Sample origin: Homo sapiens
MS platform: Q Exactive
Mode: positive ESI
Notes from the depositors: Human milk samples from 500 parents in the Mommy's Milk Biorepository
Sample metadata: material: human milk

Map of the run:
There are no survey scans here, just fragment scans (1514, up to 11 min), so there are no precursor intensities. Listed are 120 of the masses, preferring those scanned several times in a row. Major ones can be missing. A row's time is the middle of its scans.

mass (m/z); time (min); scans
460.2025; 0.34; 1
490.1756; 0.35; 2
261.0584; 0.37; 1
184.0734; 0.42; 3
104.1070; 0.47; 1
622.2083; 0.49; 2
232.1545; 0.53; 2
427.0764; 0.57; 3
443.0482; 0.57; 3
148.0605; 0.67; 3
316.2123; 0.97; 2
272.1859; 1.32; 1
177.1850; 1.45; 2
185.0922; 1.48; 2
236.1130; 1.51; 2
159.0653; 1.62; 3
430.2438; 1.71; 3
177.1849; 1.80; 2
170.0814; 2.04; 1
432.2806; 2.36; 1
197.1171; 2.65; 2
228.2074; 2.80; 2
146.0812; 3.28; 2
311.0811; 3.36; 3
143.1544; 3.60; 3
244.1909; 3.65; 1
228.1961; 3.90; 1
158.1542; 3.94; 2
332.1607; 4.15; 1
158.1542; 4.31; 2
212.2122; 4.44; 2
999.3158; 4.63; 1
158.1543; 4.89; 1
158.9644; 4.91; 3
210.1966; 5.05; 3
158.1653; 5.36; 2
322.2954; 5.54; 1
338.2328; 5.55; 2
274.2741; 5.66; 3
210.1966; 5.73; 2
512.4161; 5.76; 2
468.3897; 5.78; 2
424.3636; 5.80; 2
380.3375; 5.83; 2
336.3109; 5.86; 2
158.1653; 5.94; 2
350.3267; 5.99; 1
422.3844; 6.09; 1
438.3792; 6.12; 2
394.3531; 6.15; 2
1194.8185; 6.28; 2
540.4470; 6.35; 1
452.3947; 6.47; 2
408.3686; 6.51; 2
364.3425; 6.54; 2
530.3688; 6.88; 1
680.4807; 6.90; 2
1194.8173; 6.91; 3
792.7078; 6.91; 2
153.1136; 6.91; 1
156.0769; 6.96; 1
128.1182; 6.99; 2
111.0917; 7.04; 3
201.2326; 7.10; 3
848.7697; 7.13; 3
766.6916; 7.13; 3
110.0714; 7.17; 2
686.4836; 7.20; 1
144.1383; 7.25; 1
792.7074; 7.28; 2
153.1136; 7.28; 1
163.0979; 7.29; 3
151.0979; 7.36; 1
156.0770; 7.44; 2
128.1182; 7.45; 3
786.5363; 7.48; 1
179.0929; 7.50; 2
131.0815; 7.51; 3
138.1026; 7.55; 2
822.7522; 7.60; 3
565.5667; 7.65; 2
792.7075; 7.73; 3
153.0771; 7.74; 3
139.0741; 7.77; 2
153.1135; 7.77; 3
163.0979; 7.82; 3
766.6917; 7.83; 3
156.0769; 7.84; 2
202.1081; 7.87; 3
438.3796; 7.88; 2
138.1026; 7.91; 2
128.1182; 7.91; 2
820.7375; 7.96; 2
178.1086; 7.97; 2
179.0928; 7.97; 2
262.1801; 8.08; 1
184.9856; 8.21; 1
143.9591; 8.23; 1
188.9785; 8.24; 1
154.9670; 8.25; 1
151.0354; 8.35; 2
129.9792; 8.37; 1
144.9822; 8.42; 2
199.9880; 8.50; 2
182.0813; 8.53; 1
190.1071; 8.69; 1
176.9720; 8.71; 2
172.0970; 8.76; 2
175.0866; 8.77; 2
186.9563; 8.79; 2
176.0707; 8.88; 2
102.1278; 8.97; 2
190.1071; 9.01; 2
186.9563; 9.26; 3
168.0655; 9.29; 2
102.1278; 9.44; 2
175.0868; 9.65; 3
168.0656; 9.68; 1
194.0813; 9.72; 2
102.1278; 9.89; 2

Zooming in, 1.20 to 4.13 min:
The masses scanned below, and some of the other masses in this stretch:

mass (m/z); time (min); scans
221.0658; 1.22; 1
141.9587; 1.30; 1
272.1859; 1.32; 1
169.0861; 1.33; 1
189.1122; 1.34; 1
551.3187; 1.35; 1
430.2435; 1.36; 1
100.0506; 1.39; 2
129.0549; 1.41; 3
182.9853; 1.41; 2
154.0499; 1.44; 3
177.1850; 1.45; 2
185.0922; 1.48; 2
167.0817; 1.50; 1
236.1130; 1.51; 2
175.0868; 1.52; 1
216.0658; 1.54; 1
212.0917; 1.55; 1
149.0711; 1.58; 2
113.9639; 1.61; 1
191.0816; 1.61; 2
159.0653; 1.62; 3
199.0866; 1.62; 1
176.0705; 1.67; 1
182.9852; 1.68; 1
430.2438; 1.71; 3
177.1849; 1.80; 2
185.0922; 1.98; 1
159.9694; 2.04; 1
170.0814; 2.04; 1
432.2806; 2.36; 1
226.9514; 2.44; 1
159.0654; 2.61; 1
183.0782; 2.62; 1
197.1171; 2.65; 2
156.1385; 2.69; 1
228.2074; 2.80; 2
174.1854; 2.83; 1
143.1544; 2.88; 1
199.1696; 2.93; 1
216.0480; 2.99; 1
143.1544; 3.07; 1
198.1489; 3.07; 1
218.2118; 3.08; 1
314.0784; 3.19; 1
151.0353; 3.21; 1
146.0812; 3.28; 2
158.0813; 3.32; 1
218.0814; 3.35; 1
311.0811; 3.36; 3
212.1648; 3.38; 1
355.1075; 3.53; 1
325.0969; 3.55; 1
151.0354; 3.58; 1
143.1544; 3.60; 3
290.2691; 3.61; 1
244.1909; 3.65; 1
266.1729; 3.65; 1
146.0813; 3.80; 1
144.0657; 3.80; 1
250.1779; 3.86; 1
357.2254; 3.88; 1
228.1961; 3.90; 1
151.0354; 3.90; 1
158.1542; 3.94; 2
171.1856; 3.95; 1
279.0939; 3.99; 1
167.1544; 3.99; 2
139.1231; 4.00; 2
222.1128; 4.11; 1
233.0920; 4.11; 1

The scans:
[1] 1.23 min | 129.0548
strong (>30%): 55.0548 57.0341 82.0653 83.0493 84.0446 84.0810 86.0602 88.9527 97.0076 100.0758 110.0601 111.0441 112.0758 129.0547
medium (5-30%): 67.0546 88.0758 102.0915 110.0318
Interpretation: Neutral losses: H2O to 111.0441, CH2O2 to 83.0493, C2H2O3 to 55.0548. Small ions: 111.0441 C6H7O2+, 84.0446 C4H6NO+, 83.0493 C5H7O+, 67.0546 C5H7+. Commonly read as 84.0446 (glutamate or glutamine fragment), though other structures fit. Formula: undetermined. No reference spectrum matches.

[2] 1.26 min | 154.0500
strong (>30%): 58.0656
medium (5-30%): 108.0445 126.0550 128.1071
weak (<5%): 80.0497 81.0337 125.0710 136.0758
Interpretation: Composition C7H8NO3+; not identified further. This ion alone may not settle the call.

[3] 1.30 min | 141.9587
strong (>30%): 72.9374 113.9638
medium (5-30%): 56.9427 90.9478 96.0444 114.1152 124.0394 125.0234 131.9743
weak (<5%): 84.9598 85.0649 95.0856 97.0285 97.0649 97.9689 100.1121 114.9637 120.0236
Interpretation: Reads as inorganic or metal-containing ion. Confidence 0.80.

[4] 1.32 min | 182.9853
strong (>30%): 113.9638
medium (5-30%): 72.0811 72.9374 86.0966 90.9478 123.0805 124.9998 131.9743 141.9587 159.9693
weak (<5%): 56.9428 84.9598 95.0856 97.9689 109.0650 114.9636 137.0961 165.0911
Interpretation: Reads as inorganic or metal-containing ion. Confidence 0.80.

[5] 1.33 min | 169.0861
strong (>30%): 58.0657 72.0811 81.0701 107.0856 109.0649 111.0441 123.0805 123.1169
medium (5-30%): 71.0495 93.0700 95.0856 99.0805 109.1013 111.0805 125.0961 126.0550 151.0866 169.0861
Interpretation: C9H13O3+; most likely C9H12O3 as [M+H]+. No structure assigned. Confidence 0.90.
Peaks:
- 169.0861 C9H13O3+ (precursor)
- 125.0961 C8H13O+ (loss of CO2)
- 123.0805 C8H11O+ (loss of CH2O2)
- 111.0805 C7H11O+ (loss of C2H2O2)
- 111.0441 C6H7O2+ (loss of C3H6O)
- 109.0649 C7H9O+ (loss of C2H4O2)
- 107.0856 C8H11+ (loss of CH2O3)
- 99.0805 C6H11O+ (loss of C3H2O2)
- 95.0856 C7H11+ (loss of C2H2O3)
- 93.0700 C7H9+ (loss of C2H4O3)
- 81.0701 C6H9+ (loss of C3H4O3)
- 71.0495 C4H7O+ (loss of C5H6O2)

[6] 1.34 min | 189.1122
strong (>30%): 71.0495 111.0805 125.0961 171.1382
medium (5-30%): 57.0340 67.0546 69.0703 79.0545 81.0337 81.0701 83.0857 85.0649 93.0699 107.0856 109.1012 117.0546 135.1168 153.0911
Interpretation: C9H17O4+; most likely C9H16O4 as [M+H]+. No structure assigned. Confidence 0.74.
Peaks:
- 153.0911 C9H13O2+ (loss of 2 H2O)
- 125.0961 C8H13O+ (loss of CH2O2 + H2O)
- 117.0546 C5H9O3+ (loss of C4H8O)
- 111.0805 C7H11O+ (loss of C2H6O3)
- 109.1012 C8H13+ (loss of CH4O4)
- 107.0856 C8H11+
- 93.0699 C7H9+
- 85.0649 C5H9O+ (loss of C4H8O3)
- 83.0857 C6H11+ (loss of C3H6O4)
- 81.0701 C6H9+ (loss of C3H8O4)
- 81.0337 C5H5O+
- 79.0545 C6H7+
- 71.0495 C4H7O+ (loss of C5H10O3)
- 69.0703 C5H9+ (loss of C4H8O4)
- 67.0546 C5H7+ (loss of C4H10O4)
- 57.0340 C3H5O+ (loss of C6H12O3)

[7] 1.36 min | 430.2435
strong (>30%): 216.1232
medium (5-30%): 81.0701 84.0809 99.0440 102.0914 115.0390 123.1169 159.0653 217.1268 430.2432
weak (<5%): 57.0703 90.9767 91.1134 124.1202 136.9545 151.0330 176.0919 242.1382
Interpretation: [M+H]+ of C21H35NO8, probably COC(=O)CCC(=O)OCCN1C(C)(C)CC(OC(=O)CCC(=O)OC)CC1(C)C. Confidence 0.78. Likely class: Carboxylic acids and derivatives.
Ranked candidates for C21H35NO8 [M+H]+:
- COC(=O)CCC(=O)OCCN1C(C)(C)CC(OC(=O)CCC(=O)OC)CC1(C)C: 78%
- something else: 22%
Peaks:
- 430.2432 C21H36NO8+ (precursor)
- 242.1382 C12H20NO4+ (loss of C9H16O4)
- 216.1232 C10H18NO4+
- 159.0653 C7H11O4+
- 123.1169 C9H15+
- 115.0390 C5H7O3+
- 102.0914 C5H12NO+
- 99.0440 C5H7O2+
- 84.0809 C5H10N+ tetrahydropyridinium (piperidine type)
- 81.0701 C6H9+

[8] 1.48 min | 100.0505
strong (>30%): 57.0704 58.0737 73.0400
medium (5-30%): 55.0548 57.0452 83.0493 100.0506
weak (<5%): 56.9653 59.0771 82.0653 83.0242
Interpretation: C3H6N3O+; most likely C3H5N3O as [M+H]+. No structure assigned. Some main peaks are unassigned, so the spectrum may be mixed.

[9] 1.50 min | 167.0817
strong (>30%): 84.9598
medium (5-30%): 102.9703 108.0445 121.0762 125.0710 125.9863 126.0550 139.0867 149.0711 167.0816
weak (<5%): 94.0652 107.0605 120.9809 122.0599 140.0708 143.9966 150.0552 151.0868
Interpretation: C8H11N2O2+; most likely C8H10N2O2 as [M+H]+. No structure assigned. Some main peaks are unassigned, so the spectrum may be mixed.

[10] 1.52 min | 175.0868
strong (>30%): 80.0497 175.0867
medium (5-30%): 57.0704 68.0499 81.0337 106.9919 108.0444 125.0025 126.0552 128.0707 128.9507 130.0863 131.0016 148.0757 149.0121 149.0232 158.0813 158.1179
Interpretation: Tentative composition C10H11N2O+. Confidence 0.81.
Peaks:
- 175.0867 C10H11N2O+ (precursor)
- 148.0757 C9H10NO+ (loss of HCN)
- 108.0444 C6H6NO+ (loss of C4H5N)
- 81.0337 C5H5O+ (loss of C5H6N2)
- 80.0497 C5H6N+ (loss of C5H5NO)
- 68.0499 C4H6N+ (loss of C6H5NO)

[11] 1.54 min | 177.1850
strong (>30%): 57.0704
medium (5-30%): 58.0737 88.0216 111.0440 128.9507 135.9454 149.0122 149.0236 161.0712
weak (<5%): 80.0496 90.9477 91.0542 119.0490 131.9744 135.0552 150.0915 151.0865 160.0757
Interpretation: Tentative composition C10H25O2+. Confidence 0.71.
Peaks:
- 57.0704 C4H9+

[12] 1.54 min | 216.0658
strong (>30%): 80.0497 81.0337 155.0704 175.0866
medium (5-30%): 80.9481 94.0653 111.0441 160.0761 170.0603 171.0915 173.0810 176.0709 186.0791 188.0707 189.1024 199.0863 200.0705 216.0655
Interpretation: Composition C12H10NO3+; not identified further. This ion alone may not settle the call.

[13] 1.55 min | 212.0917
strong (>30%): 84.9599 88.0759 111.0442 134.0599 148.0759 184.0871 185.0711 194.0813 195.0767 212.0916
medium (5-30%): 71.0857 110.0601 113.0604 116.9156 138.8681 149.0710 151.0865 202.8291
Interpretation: Neutral losses: H2O to 194.0813, CH2O2 + H2O to 148.0759. Small ions: 151.0865 C8H11N2O+, 134.0599 C8H8NO+, 111.0442 C6H7O2+, 110.0601 C6H8NO+, 88.0759 C4H10NO+, 71.0857 C5H11+. Formula: undetermined. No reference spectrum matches.

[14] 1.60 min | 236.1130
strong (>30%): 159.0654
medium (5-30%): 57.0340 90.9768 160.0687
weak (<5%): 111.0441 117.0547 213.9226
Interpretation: [M+NH4]+ of C9H14O6, probably triacetin, CC(=O)OCC(COC(C)=O)OC(C)=O. Confidence 0.89.
Ranked candidates for C9H14O6 [M+NH4]+:
- triacetin, CC(=O)OCC(COC(C)=O)OC(C)=O: 89%
- something else: 11%
Peaks:
- 159.0654 C7H11O4+ (loss of C2H7NO2)
- 57.0340 C3H5O+ (loss of C6H13NO5)

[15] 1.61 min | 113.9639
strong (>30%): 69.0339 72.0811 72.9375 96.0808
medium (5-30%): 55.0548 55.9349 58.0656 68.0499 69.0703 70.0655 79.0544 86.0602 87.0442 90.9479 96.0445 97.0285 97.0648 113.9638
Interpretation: Probably not a sample metabolite as such: iron adduct ion, FeC2H4NO+. This scan alone may not settle the call. Confidence 0.95.

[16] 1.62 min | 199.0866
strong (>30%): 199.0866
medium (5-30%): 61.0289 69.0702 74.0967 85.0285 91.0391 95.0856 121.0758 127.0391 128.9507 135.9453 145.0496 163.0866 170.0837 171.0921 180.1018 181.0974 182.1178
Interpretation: Neutral losses: CO to 171.0921. Small ions: 171.0921 C11H11N2+, 121.0758 C7H9N2+, 95.0856 C7H11+, 74.0967 C4H12N+, 61.0289 C2H5O2+. Formula: undetermined. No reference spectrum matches.

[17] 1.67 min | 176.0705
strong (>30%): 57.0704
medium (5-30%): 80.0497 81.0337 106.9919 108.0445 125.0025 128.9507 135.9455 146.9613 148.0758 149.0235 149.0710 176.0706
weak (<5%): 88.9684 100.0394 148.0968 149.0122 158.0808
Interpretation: Composition C10H10NO2+; not identified further. This scan alone may not settle the call.

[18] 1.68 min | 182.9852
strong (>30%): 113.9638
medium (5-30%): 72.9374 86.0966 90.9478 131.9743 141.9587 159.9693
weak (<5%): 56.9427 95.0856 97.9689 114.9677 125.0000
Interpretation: Reads as inorganic or metal-containing ion. Confidence 0.80.

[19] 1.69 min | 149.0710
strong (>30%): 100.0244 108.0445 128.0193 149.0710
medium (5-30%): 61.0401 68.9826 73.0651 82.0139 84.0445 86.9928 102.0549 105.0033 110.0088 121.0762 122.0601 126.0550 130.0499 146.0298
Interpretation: Composition C8H9N2O+; not identified further. This scan alone may not settle the call. Some main peaks are unassigned, so the spectrum may be mixed.

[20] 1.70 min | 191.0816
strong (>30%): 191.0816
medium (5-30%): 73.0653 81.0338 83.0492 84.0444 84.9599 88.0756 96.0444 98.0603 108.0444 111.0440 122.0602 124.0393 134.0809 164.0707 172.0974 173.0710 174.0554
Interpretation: Composition C10H11N2O2+; not identified further. Confidence 0.99.
Peaks:
- 191.0816 C10H11N2O2+ (precursor)
- 174.0554 C10H8NO2+ (loss of NH3)
- 173.0710 C10H9N2O+ (loss of H2O)
- 164.0707 C9H10NO2+ (loss of HCN)
- 124.0393 C6H6NO2+ (loss of C4H5N)
- 122.0602 C7H8NO+ (loss of C3H3NO)
- 111.0440 C6H7O2+ (loss of C4H4N2)
- 108.0444 C6H6NO+ (loss of C4H5NO)
- 98.0603 C5H8NO+ (loss of C5H3NO)
- 96.0444 C5H6NO+ (loss of C5H5NO)
- 84.0444 C4H6NO+ (loss of C6H5NO)
- 83.0492 C5H7O+ (loss of C5H4N2O)
- 81.0338 C5H5O+ (loss of C5H6N2O)

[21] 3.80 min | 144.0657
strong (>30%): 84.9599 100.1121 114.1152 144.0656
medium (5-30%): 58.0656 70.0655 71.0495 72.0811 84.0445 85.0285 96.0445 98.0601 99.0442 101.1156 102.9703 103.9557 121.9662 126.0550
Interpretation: Composition C6H10NO3+; not identified further. This ion alone may not settle the call. Some main peaks are unassigned, so the spectrum may be mixed.

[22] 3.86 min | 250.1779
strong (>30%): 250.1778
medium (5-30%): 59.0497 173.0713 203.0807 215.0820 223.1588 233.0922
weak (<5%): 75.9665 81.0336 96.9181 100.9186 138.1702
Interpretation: Composition C13H25NNaO2+; not identified further. This ion alone may not settle the call.

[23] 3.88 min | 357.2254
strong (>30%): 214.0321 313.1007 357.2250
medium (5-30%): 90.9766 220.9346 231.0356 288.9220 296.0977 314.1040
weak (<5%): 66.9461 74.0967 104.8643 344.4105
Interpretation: Tentative composition C17H34NaO6+. This ion alone may not settle the call. Some main peaks are unassigned, so the spectrum may be mixed.

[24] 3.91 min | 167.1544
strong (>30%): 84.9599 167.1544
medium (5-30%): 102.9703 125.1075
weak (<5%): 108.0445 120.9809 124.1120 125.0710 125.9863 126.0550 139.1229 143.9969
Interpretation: Tentative composition C10H19N2+. This ion alone may not settle the call. Some main peaks are unassigned, so the spectrum may be mixed.

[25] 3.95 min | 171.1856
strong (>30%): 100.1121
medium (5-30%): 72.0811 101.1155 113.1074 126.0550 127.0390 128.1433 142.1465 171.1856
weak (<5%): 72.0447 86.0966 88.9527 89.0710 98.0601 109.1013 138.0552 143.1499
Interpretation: C10H23N2+; most likely C10H22N2 as [M+H]+. No structure assigned. Confidence 0.88.
Peaks:
- 171.1856 C10H23N2+ (precursor)
- 128.1433 C8H18N+ (loss of C2H5N)
- 113.1074 C6H13N2+ (loss of C4H10)
- 100.1121 C6H14N+ (loss of C4H9N)
- 72.0811 C4H10N+ (loss of C6H13N)

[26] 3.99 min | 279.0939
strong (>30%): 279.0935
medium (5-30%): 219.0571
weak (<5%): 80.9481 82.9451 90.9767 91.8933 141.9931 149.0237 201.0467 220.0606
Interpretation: Tentative composition C18H16OP+.

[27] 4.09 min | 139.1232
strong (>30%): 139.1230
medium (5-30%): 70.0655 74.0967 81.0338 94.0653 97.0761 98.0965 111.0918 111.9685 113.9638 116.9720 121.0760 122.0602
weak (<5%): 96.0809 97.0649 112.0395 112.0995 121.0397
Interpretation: Tentative composition C8H15N2+.

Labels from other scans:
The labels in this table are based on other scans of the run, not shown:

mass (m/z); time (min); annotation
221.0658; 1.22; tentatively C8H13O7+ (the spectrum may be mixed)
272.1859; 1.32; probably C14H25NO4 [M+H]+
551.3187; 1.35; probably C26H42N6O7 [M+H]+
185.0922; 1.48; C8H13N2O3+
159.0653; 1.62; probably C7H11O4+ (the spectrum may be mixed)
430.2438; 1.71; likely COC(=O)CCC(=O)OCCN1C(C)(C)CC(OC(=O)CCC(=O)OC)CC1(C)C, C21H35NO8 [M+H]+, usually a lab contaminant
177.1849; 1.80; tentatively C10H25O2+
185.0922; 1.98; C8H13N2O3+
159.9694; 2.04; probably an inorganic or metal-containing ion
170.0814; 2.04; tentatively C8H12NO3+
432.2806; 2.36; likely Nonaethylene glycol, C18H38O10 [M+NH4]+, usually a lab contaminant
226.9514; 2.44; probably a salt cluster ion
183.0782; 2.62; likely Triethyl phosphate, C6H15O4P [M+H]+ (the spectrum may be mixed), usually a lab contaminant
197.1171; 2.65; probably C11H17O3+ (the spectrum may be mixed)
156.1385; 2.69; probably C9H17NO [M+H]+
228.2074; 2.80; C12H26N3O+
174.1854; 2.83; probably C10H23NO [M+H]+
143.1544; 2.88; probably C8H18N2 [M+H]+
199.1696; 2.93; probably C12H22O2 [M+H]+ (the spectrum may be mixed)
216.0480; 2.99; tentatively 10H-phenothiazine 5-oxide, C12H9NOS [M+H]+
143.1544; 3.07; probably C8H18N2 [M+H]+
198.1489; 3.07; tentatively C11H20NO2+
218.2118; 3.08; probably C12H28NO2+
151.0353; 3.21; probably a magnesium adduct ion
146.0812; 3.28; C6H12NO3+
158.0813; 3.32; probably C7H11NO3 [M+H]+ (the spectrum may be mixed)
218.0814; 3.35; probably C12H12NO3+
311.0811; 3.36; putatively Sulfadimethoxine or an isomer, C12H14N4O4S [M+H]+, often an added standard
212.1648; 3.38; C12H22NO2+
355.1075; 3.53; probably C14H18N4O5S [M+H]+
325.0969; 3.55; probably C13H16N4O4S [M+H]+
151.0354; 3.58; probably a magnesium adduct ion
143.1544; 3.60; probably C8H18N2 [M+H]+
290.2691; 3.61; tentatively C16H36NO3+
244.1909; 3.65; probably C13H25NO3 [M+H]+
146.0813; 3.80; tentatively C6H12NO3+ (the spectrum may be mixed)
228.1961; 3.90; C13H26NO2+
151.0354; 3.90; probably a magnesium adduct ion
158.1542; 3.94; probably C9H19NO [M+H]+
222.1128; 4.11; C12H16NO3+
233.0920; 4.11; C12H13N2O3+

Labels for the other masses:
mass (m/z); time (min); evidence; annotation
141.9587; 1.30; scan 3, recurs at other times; probably an inorganic or metal-containing ion (perhaps background, or a peak's tail)
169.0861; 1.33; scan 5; probably C9H12O3 [M+H]+
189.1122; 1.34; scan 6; probably C9H16O4 [M+H]+
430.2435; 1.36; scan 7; likely COC(=O)CCC(=O)OCCN1C(C)(C)CC(OC(=O)CCC(=O)OC)CC1(C)C, C21H35NO8 [M+H]+, usually a lab contaminant
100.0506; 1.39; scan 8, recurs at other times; probably C3H5N3O [M+H]+ (the spectrum may be mixed) (perhaps background, or a peak's tail)
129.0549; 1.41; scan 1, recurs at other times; unknown (perhaps background, or a peak's tail)
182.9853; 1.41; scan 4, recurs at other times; probably an inorganic or metal-containing ion (perhaps background, or a peak's tail)
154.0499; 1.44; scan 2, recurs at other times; probably C7H8NO3+ (perhaps background, or a peak's tail)
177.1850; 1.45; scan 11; tentatively C10H25O2+
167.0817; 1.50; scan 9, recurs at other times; probably C8H10N2O2 [M+H]+ (the spectrum may be mixed) (perhaps background, or a peak's tail)
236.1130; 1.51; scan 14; likely triacetin, C9H14O6 [M+NH4]+
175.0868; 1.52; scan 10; tentatively C10H11N2O+
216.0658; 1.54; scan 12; probably C12H10NO3+
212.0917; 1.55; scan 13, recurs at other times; unknown (perhaps background, or a peak's tail)
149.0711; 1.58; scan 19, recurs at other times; probably C8H9N2O+ (the spectrum may be mixed) (perhaps background, or a peak's tail)
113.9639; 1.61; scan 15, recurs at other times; probably an iron adduct ion (perhaps background, or a peak's tail)
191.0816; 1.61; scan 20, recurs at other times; C10H11N2O2+ (perhaps background, or a peak's tail)
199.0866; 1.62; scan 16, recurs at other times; unknown (perhaps background, or a peak's tail)
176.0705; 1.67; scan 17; probably C10H10NO2+
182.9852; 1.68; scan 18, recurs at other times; probably an inorganic or metal-containing ion (perhaps background, or a peak's tail)
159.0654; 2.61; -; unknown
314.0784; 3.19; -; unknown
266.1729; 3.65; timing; probably [M+Na]+ of the molecule that gives 244.1909 (C13H25NO3)
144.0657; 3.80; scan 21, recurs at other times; probably C6H10NO3+ (the spectrum may be mixed) (perhaps background, or a peak's tail)
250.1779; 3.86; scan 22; probably C13H25NNaO2+
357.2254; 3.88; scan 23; tentatively C17H34NaO6+ (the spectrum may be mixed)
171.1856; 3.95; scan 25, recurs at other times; probably C10H22N2 [M+H]+ (perhaps background, or a peak's tail)
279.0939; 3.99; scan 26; tentatively C18H16OP+
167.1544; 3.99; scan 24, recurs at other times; tentatively C10H19N2+ (the spectrum may be mixed) (perhaps background, or a peak's tail)
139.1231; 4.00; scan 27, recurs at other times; tentatively C8H15N2+ (perhaps background, or a peak's tail)

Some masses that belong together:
- At 3.65 min, 2 masses probably come from one molecule, C13H25NO3: 244.1909 [M+H]+ and 266.1729 [M+Na]+.